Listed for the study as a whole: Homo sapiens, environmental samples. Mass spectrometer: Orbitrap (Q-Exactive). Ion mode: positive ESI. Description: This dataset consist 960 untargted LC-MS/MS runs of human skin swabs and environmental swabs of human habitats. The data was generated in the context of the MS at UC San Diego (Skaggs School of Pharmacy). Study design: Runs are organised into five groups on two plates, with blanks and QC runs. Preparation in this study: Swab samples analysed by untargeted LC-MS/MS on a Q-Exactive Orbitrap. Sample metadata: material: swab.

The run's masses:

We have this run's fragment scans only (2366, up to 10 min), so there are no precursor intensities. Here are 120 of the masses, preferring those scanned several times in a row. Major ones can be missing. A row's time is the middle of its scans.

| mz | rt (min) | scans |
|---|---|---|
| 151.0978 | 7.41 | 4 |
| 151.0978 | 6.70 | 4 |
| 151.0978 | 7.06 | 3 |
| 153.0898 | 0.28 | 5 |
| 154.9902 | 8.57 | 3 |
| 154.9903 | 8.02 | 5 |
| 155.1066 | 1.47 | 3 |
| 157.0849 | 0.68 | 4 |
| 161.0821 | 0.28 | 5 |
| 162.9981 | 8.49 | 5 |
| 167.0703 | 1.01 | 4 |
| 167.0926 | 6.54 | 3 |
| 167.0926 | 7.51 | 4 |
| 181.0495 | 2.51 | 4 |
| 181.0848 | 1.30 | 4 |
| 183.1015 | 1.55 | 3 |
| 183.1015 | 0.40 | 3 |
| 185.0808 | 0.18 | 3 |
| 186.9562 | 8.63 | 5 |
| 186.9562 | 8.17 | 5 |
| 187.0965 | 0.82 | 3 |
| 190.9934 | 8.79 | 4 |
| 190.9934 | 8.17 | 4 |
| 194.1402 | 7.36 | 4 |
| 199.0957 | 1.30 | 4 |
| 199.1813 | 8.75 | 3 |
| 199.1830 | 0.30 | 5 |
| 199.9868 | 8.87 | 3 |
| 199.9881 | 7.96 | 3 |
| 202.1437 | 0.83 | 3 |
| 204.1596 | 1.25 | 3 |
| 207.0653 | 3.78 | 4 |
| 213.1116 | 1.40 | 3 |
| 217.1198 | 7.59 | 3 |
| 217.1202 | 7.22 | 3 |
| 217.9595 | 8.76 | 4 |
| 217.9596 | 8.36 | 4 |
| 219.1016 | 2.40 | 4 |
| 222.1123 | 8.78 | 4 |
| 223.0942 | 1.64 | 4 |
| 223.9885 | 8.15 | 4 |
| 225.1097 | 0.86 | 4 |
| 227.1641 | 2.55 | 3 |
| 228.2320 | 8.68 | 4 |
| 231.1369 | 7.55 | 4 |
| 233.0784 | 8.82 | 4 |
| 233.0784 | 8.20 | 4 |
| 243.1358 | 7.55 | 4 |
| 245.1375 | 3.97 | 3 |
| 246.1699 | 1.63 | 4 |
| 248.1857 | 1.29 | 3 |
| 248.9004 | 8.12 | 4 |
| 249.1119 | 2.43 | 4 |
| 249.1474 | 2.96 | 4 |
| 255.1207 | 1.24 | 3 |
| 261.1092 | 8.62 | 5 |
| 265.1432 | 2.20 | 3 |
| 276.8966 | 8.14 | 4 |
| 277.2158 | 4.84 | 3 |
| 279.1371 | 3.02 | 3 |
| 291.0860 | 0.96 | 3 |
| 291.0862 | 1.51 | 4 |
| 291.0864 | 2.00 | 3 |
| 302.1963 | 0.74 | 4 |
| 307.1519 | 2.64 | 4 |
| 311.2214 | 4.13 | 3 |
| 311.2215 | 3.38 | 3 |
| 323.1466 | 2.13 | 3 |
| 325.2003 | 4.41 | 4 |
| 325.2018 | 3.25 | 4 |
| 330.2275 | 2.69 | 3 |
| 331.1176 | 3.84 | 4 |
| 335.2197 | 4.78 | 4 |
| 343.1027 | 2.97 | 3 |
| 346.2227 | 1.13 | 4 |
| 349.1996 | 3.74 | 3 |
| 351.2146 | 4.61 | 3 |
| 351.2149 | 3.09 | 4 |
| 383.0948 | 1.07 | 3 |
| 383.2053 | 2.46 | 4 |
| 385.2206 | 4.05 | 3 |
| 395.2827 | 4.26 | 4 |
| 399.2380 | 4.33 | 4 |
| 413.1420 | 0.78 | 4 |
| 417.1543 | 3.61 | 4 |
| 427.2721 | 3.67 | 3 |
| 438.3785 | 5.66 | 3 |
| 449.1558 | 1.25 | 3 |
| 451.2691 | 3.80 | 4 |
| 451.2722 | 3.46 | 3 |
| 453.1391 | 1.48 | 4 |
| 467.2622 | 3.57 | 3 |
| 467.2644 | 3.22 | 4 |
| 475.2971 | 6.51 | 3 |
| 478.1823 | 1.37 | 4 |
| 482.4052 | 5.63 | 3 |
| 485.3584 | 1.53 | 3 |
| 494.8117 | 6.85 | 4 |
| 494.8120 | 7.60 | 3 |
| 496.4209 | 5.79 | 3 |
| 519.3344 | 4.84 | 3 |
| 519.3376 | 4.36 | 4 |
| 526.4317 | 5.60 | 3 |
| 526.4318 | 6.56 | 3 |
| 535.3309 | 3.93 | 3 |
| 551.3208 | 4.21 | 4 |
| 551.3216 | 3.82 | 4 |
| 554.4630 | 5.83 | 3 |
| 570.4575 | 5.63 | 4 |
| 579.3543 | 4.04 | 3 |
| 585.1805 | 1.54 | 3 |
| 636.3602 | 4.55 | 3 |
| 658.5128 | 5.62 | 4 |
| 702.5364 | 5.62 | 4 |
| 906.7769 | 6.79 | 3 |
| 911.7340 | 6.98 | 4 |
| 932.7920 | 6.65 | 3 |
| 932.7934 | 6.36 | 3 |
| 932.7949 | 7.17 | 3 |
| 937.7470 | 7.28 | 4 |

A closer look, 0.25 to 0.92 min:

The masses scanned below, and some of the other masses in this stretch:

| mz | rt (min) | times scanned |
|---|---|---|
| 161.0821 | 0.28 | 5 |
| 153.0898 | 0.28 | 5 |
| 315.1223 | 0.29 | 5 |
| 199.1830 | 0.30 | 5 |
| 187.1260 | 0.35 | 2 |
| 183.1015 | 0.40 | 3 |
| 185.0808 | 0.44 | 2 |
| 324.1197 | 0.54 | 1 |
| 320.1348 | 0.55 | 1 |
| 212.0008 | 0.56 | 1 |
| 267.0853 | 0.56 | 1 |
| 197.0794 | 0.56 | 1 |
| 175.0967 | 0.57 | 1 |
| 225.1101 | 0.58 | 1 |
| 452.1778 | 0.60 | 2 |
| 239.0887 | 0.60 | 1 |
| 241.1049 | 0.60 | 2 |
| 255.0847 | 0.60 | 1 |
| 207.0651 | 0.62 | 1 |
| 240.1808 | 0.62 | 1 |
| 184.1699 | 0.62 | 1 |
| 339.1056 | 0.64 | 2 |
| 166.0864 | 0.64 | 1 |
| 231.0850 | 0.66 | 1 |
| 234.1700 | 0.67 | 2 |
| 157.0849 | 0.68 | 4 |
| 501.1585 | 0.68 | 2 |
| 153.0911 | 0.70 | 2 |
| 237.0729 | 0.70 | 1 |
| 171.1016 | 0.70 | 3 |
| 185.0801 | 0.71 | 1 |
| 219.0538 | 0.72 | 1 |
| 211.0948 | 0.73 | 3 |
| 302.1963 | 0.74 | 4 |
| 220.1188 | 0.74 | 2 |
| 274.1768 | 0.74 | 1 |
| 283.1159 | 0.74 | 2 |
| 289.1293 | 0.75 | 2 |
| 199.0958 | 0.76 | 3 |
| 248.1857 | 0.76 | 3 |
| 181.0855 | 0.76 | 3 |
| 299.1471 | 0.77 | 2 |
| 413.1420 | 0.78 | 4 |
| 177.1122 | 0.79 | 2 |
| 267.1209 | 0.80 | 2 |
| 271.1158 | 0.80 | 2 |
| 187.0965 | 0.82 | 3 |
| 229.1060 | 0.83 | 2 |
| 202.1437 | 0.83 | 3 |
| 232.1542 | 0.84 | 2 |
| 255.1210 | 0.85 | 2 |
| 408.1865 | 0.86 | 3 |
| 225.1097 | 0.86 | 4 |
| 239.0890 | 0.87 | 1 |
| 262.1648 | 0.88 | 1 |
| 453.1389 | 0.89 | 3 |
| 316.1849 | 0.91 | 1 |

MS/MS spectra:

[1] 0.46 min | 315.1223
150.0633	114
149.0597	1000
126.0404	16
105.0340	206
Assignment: [M+H]+ of C18H18O5; probably Diethylene glycol dibenzoate, O=C(OCCOCCOC(=O)c1ccccc1)c1ccccc1 or a near isomer. Confidence 0.89.
Peak assignments: 105.0340 C7H5O+; 149.0597 C9H9O2+
Ranked candidates for C18H18O5 [M+H]+: Diethylene glycol dibenzoate, O=C(OCCOCCOC(=O)c1ccccc1)c1ccccc1: 42%; something else: 58%

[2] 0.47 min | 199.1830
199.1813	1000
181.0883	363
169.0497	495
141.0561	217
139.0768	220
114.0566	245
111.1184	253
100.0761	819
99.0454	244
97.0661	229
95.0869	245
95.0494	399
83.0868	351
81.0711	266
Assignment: Formula: undetermined. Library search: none.

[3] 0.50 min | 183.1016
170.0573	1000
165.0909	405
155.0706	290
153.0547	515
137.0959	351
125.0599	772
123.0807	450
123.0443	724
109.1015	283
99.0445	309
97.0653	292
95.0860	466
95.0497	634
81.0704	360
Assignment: Likely formula C10H14O3 ([M+H]+, ion C10H15O3+). Confidence 0.85.
Peak assignments: 81.0704 C6H9+; 95.0497 C6H7O+ (loss of C4H8O2); 95.0860 C7H11+ (loss of C3H4O3); 97.0653 C6H9O+ (loss of C4H6O2); 99.0445 C5H7O2+ (loss of C5H8O); 109.1015 C8H13+ (loss of C2H2O3); 123.0443 C7H7O2+ (loss of C3H8O); 125.0599 C7H9O2+ (loss of C3H6O); 137.0959 C9H13O+ (loss of CH2O2); 153.0547 C8H9O3+ (loss of C2H6); 155.0706 C8H11O3+ (loss of C2H4); 165.0909 C10H13O2+ (loss of H2O)

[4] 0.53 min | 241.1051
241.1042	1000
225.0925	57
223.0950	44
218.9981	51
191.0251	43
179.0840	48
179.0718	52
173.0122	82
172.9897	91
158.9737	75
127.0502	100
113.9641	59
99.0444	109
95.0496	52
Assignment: Precursor loses H2O to 223.0950. Fragments with one fitting formula: 99.0444 C5H7O2+. Formula: undetermined. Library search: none.

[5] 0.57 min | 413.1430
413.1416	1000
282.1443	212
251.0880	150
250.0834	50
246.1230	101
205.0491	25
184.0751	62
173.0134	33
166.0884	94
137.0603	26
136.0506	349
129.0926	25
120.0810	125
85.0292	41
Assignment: Fragments with one fitting formula: 137.0603 C8H9O2+, 120.0810 C8H10N+, 85.0292 C4H5O2+. Possible markers: 120.0810 (phenylalanine immonium). Formula: undetermined. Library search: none.

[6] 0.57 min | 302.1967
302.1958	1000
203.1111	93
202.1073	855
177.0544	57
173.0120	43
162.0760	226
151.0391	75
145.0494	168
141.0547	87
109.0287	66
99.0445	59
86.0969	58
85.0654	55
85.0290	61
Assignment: Tentatively CC1(C)CC(OC(=O)CCC(=O)O)CC(C)(C)N1CCO (C15H27NO5, [M+H]+). This scan alone may not settle the call. Confidence 0.62.
Peak assignments: 85.0290 C4H5O2+; 85.0654 C5H9O+; 86.0969 C5H12N+; 99.0445 C5H7O2+; 109.0287 C6H5O2+; 141.0547 C7H9O3+; 145.0494 C6H9O4+; 151.0391 C8H7O3+; 162.0760 C6H12NO4+; 202.1073 C9H16NO4+; 302.1958 C15H28NO5+ precursor
Ranked candidates for C15H27NO5 [M+H]+: CC1(C)CC(OC(=O)CCC(=O)O)CC(C)(C)N1CCO: 62%; something else: 38%

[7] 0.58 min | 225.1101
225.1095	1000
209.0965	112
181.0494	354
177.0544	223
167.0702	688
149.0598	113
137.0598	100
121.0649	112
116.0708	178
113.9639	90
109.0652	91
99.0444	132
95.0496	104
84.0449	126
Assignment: Ion formula probably C10H18NaO4+. This scan alone may not settle the call.

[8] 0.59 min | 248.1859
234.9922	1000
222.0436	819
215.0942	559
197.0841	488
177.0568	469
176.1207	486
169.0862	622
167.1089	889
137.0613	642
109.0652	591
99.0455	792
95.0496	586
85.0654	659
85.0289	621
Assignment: Ion formula probably C12H26NO4+. This scan alone may not settle the call. Much of the strong signal is not assigned to this ion.

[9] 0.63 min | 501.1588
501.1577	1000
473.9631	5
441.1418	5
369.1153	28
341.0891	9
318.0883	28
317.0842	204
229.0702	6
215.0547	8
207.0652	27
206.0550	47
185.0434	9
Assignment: [M+Na]+ of C20H30O13; a weak lead is COc1cc(OC)c(OC2OC(COC3OCC(O)(CO)C3O)C(O)C(O)C2O)c(OC)c1 or something close to it. Confidence 0.50. Class: Organooxygen compounds.
Peak assignments: 206.0550 C9H11NaO4+•; 207.0652 C11H11O4+; 215.0547 C9H11O6+; 317.0842 C11H18NaO9+; 369.1153 C15H22NaO9+; 501.1577 C20H30NaO13+ precursor

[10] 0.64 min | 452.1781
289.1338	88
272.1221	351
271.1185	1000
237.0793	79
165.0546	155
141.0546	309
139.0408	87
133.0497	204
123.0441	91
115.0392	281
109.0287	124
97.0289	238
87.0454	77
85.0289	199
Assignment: [M+NH4]+ of C18H26O12; a weak lead is COc1cc(OC2OC(COC3OCC(O)(CO)C3O)C(O)C(O)C2O)ccc1O or something close to it. Confidence 0.51.
Peak assignments: 85.0289 C4H5O2+; 97.0289 C5H5O2+; 109.0287 C6H5O2+; 115.0392 C5H7O3+; 123.0441 C7H7O2+; 133.0497 C5H9O4+; 141.0546 C7H9O3+; 165.0546 C9H9O3+; 271.1185 C13H19O6+

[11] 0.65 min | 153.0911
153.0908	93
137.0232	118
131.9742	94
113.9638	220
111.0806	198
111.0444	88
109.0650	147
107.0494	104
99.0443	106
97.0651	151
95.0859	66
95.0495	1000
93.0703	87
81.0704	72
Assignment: Likely formula C9H12O2 ([M+H]+, ion C9H13O2+). Confidence 0.70.
Peak assignments: 81.0704 C6H9+ (loss of C3H4O2); 93.0703 C7H9+ (loss of C2H4O2); 95.0495 C6H7O+ (loss of C3H6O); 95.0859 C7H11+ (loss of C2H2O2); 97.0651 C6H9O+ (loss of C3H4O); 99.0443 C5H7O2+ (loss of C4H6); 107.0494 C7H7O+ (loss of C2H6O); 109.0650 C7H9O+ (loss of C2H4O); 111.0444 C6H7O2+ (loss of C3H6); 111.0806 C7H11O+ (loss of C2H2O); 153.0908 C9H13O2+ precursor

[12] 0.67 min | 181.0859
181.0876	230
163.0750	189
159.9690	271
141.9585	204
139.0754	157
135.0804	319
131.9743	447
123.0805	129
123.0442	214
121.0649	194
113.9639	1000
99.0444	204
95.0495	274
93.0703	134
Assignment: Ion formula probably C10H13O3+. Confidence 0.67.
Peak assignments: 93.0703 C7H9+ (loss of C3H4O3); 95.0495 C6H7O+ (loss of C4H6O2); 99.0444 C5H7O2+ (loss of C5H6O); 121.0649 C8H9O+ (loss of C2H4O2); 123.0442 C7H7O2+ (loss of C3H6O); 139.0754 C8H11O2+ (loss of C2H2O); 163.0750 C10H11O2+ (loss of H2O); 181.0876 C10H13O3+ precursor

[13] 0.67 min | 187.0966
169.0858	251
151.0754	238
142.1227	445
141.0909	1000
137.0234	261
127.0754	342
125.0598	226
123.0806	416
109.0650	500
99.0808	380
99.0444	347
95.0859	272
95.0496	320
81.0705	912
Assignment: Precursor loses H2O to 169.0858, 2 H2O to 151.0754, CH2O2 to 141.0909, C2H4O2 to 127.0754. Fragments with one fitting formula: 109.0650 C7H9O+, 99.0808 C6H11O+, 99.0444 C5H7O2+, 95.0859 C7H11+, 95.0496 C6H7O+, 81.0705 C6H9+. Formula: undetermined. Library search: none.

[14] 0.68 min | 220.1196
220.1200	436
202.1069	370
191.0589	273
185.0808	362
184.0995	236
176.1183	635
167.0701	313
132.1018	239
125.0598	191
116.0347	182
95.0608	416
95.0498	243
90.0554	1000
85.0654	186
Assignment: The ion is C10H14N5O+. This scan alone may not settle the call.

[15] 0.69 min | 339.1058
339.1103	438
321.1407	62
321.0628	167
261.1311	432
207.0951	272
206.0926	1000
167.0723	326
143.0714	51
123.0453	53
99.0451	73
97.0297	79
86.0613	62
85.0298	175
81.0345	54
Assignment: Ion formula probably C14H20NaO8+. This scan alone may not settle the call.

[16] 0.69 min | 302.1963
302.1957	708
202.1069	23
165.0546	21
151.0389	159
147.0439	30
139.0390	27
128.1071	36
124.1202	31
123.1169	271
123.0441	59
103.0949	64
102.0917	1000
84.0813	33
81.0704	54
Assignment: [M+H]+ of C15H27NO5, probably CC1(C)CC(OC(=O)CCC(=O)O)CC(C)(C)N1CCO. Confidence 0.71.
Peak assignments: 81.0704 C6H9+; 102.0917 C5H12NO+; 123.0441 C7H7O2+; 123.1169 C9H15+; 151.0389 C8H7O3+; 302.1957 C15H28NO5+ precursor
Ranked candidates for C15H27NO5 [M+H]+: CC1(C)CC(OC(=O)CCC(=O)O)CC(C)(C)N1CCO: 71%; something else: 29%

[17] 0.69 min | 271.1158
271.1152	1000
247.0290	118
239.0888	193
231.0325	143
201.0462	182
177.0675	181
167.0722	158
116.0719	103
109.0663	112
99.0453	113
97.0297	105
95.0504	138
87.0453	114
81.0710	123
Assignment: Precursor loses CH4O to 239.0888. Formula: undetermined. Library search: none.

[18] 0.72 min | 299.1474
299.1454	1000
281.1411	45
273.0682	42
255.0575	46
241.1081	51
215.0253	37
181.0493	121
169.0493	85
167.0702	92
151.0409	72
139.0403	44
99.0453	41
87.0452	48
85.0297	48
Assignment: Formula: undetermined. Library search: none.

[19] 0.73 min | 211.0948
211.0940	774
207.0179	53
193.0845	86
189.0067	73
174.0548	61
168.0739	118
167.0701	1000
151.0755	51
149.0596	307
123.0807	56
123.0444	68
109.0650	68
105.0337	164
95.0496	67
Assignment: Ion formula probably C9H16NaO4+. This scan alone may not settle the call.

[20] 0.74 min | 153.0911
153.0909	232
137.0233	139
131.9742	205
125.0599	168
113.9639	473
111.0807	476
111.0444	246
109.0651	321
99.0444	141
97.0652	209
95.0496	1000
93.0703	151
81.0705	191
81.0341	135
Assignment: Likely formula C9H12O2 ([M+H]+, ion C9H13O2+). Confidence 0.70.
Peak assignments: 81.0341 C5H5O+ (loss of C4H8O); 81.0705 C6H9+ (loss of C3H4O2); 93.0703 C7H9+ (loss of C2H4O2); 95.0496 C6H7O+ (loss of C3H6O); 97.0652 C6H9O+ (loss of C3H4O); 99.0444 C5H7O2+ (loss of C4H6); 109.0651 C7H9O+ (loss of C2H4O); 111.0444 C6H7O2+ (loss of C3H6); 111.0807 C7H11O+ (loss of C2H2O); 125.0599 C7H9O2+ (loss of C2H4); 153.0909 C9H13O2+ precursor

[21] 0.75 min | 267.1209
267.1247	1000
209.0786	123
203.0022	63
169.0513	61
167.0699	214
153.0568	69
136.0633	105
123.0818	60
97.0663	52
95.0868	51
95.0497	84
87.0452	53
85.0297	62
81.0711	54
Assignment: Fragments with one fitting formula: 95.0497 C6H7O+. Formula: undetermined. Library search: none.

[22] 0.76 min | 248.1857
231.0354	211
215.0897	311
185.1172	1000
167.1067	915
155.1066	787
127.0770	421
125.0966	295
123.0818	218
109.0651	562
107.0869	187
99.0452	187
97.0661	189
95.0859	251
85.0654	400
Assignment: Likely formula C12H22O4 ([M+NH4]+, ion C12H26NO4+). Confidence 0.81.
Peak assignments: 85.0654 C5H9O+; 95.0859 C7H11+; 109.0651 C7H9O+; 155.1066 C9H15O2+; 167.1067 C10H15O2+; 185.1172 C10H17O3+

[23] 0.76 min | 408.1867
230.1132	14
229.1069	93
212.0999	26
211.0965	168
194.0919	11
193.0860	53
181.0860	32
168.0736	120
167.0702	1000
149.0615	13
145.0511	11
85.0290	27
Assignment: [M+NH4]+ of C17H26O10; a weak lead is COc1cc(CC(O)CO)cc(OC)c1OC1OC(CO)C(O)C(O)C1O or something close to it. Confidence 0.53.
Peak assignments: 167.0702 C9H11O3+; 193.0860 C11H13O3+; 211.0965 C11H15O4+; 229.1069 C11H17O5+

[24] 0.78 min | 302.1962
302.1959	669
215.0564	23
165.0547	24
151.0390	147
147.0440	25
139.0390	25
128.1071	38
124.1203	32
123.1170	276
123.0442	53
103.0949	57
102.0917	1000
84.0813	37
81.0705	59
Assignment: Tentatively CC1(C)CC(OC(=O)CCC(=O)O)CC(C)(C)N1CCO (C15H27NO5, [M+H]+). Confidence 0.64.
Peak assignments: 81.0705 C6H9+; 102.0917 C5H12NO+; 123.0442 C7H7O2+; 123.1170 C9H15+; 151.0390 C8H7O3+; 302.1959 C15H28NO5+ precursor
Ranked candidates for C15H27NO5 [M+H]+: CC1(C)CC(OC(=O)CCC(=O)O)CC(C)(C)N1CCO: 64%; CC1(C)CC(O)CC(C)(C)N1CCOC(=O)CCC(=O)O: 5%; CCON1C(C)(C)CC(OC(=O)CCC(=O)O)CC1(C)C: 4%; CC(O)N1C(C)(C)CC(OC(=O)CCC(=O)O)CC1(C)C: 3%; something else: 24%

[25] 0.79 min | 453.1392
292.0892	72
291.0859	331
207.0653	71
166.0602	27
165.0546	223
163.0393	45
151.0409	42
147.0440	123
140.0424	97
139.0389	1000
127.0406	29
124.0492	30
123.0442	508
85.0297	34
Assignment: [M+H]+ of C21H24O11; a weak lead is Catechin 7-O-glucopyranoside, OCC1OC(Oc2cc(O)c3c(c2)OC(c2ccc(O)c(O)c2)C(O)C3)C(O)C(O)C1O or something close to it. Confidence 0.50. Class: Flavonoids.
Peak assignments: 123.0442 C7H7O2+; 139.0389 C7H7O3+; 147.0440 C9H7O2+; 163.0393 C9H7O3+; 165.0546 C9H9O3+; 207.0653 C11H11O4+; 291.0859 C15H15O6+

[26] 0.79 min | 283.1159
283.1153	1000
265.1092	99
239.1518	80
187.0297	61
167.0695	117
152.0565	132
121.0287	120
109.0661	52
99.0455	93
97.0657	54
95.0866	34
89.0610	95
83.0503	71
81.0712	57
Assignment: Fragments with one fitting formula: 97.0657 C6H9O+. Formula: undetermined. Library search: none.

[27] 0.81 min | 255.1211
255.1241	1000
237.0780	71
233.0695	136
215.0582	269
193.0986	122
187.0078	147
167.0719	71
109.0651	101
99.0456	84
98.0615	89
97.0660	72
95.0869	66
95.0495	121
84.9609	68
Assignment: Fragments with one fitting formula: 109.0651 C7H9O+, 95.0495 C6H7O+. Formula: undetermined. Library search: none.

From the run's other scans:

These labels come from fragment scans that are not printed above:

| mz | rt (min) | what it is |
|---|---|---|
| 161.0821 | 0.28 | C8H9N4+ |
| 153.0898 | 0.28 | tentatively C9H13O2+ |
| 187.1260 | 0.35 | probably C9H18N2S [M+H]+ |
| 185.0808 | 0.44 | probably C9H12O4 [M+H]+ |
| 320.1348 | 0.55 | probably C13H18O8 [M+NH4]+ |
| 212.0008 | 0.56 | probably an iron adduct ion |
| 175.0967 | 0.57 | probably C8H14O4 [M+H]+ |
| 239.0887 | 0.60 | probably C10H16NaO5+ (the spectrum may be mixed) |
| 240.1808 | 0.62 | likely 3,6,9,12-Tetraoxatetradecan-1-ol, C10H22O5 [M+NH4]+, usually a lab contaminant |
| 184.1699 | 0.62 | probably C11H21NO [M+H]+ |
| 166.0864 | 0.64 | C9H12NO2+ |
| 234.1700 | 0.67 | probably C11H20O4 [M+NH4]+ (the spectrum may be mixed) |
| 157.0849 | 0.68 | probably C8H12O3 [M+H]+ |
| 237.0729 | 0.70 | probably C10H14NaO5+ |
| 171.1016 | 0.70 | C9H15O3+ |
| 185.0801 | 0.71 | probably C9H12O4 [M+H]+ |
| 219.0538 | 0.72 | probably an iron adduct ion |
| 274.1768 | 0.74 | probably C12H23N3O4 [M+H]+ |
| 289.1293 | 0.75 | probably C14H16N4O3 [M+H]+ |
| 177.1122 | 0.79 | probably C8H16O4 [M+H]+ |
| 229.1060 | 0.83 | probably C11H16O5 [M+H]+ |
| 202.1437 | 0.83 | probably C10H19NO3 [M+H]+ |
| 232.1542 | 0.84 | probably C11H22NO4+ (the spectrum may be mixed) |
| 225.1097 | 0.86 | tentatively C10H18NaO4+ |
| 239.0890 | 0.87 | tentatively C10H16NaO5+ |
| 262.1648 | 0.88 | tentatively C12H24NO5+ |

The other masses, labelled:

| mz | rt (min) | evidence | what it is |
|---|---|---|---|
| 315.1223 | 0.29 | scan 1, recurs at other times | likely Diethylene glycol dibenzoate or an isomer, C18H18O5 [M+H]+, usually a lab contaminant (perhaps background, or a peak's tail) |
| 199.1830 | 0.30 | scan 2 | unlabelled |
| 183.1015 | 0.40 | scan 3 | probably C10H14O3 [M+H]+ |
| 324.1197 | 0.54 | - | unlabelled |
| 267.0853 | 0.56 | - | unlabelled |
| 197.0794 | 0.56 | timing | probably [M+Na]+ of the molecule that gives 175.0967 (C8H14O4) |
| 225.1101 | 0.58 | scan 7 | tentatively C10H18NaO4+ |
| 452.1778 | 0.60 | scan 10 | tentatively COc1cc(OC2OC(COC3OCC(O)(CO)C3O)C(O)C(O)C2O)ccc1O or an isomer, C18H26O12 [M+NH4]+ |
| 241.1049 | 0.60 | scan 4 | unlabelled |
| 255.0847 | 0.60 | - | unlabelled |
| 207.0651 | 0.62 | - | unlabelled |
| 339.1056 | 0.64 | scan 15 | tentatively C14H20NaO8+ |
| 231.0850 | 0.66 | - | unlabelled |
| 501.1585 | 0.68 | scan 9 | tentatively COc1cc(OC)c(OC2OC(COC3OCC(O)(CO)C3O)C(O)C(O)C2O)c(OC)c1 or an isomer, C20H30O13 [M+Na]+ |
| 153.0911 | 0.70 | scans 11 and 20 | probably C9H12O2 [M+H]+ |
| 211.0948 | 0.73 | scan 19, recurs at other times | tentatively C9H16NaO4+ (perhaps background, or a peak's tail) |
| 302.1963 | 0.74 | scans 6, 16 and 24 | likely CC1(C)CC(OC(=O)CCC(=O)O)CC(C)(C)N1CCO, C15H27NO5 [M+H]+, usually a lab contaminant |
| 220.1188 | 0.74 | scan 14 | probably C10H14N5O+ |
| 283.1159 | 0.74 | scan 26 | unlabelled |
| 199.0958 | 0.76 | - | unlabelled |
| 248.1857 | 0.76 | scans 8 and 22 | probably C12H22O4 [M+NH4]+ |
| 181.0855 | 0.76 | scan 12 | tentatively C10H13O3+ |
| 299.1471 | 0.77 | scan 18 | unlabelled |
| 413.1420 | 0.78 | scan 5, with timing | probably [M+Na]+ of the molecule that gives 408.1865 (tentatively COc1cc(CC(O)CO)cc(OC)c1OC1OC(CO)C(O)C(O)C1O or an isomer) |
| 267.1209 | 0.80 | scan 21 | unlabelled |
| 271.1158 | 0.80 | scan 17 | unlabelled |
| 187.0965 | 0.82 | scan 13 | unlabelled |
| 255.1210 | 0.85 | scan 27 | unlabelled |
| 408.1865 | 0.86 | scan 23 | tentatively COc1cc(CC(O)CO)cc(OC)c1OC1OC(CO)C(O)C(O)C1O or an isomer, C17H26O10 [M+NH4]+ |
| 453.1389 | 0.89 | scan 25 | tentatively Catechin 7-O-glucopyranoside or an isomer, C21H24O11 [M+H]+ |
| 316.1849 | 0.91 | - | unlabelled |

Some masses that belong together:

- At 0.57 min, 2 masses probably come from one molecule, C8H14O4: 175.0967 [M+H]+ and 197.0794 [M+Na]+.
- At 0.86 min, 2 masses probably come from one molecule, tentatively COc1cc(CC(O)CO)cc(OC)c1OC1OC(CO)C(O)C(O)C1O or an isomer (C17H26O10): 408.1865 [M+NH4]+ and 413.1420 [M+Na]+.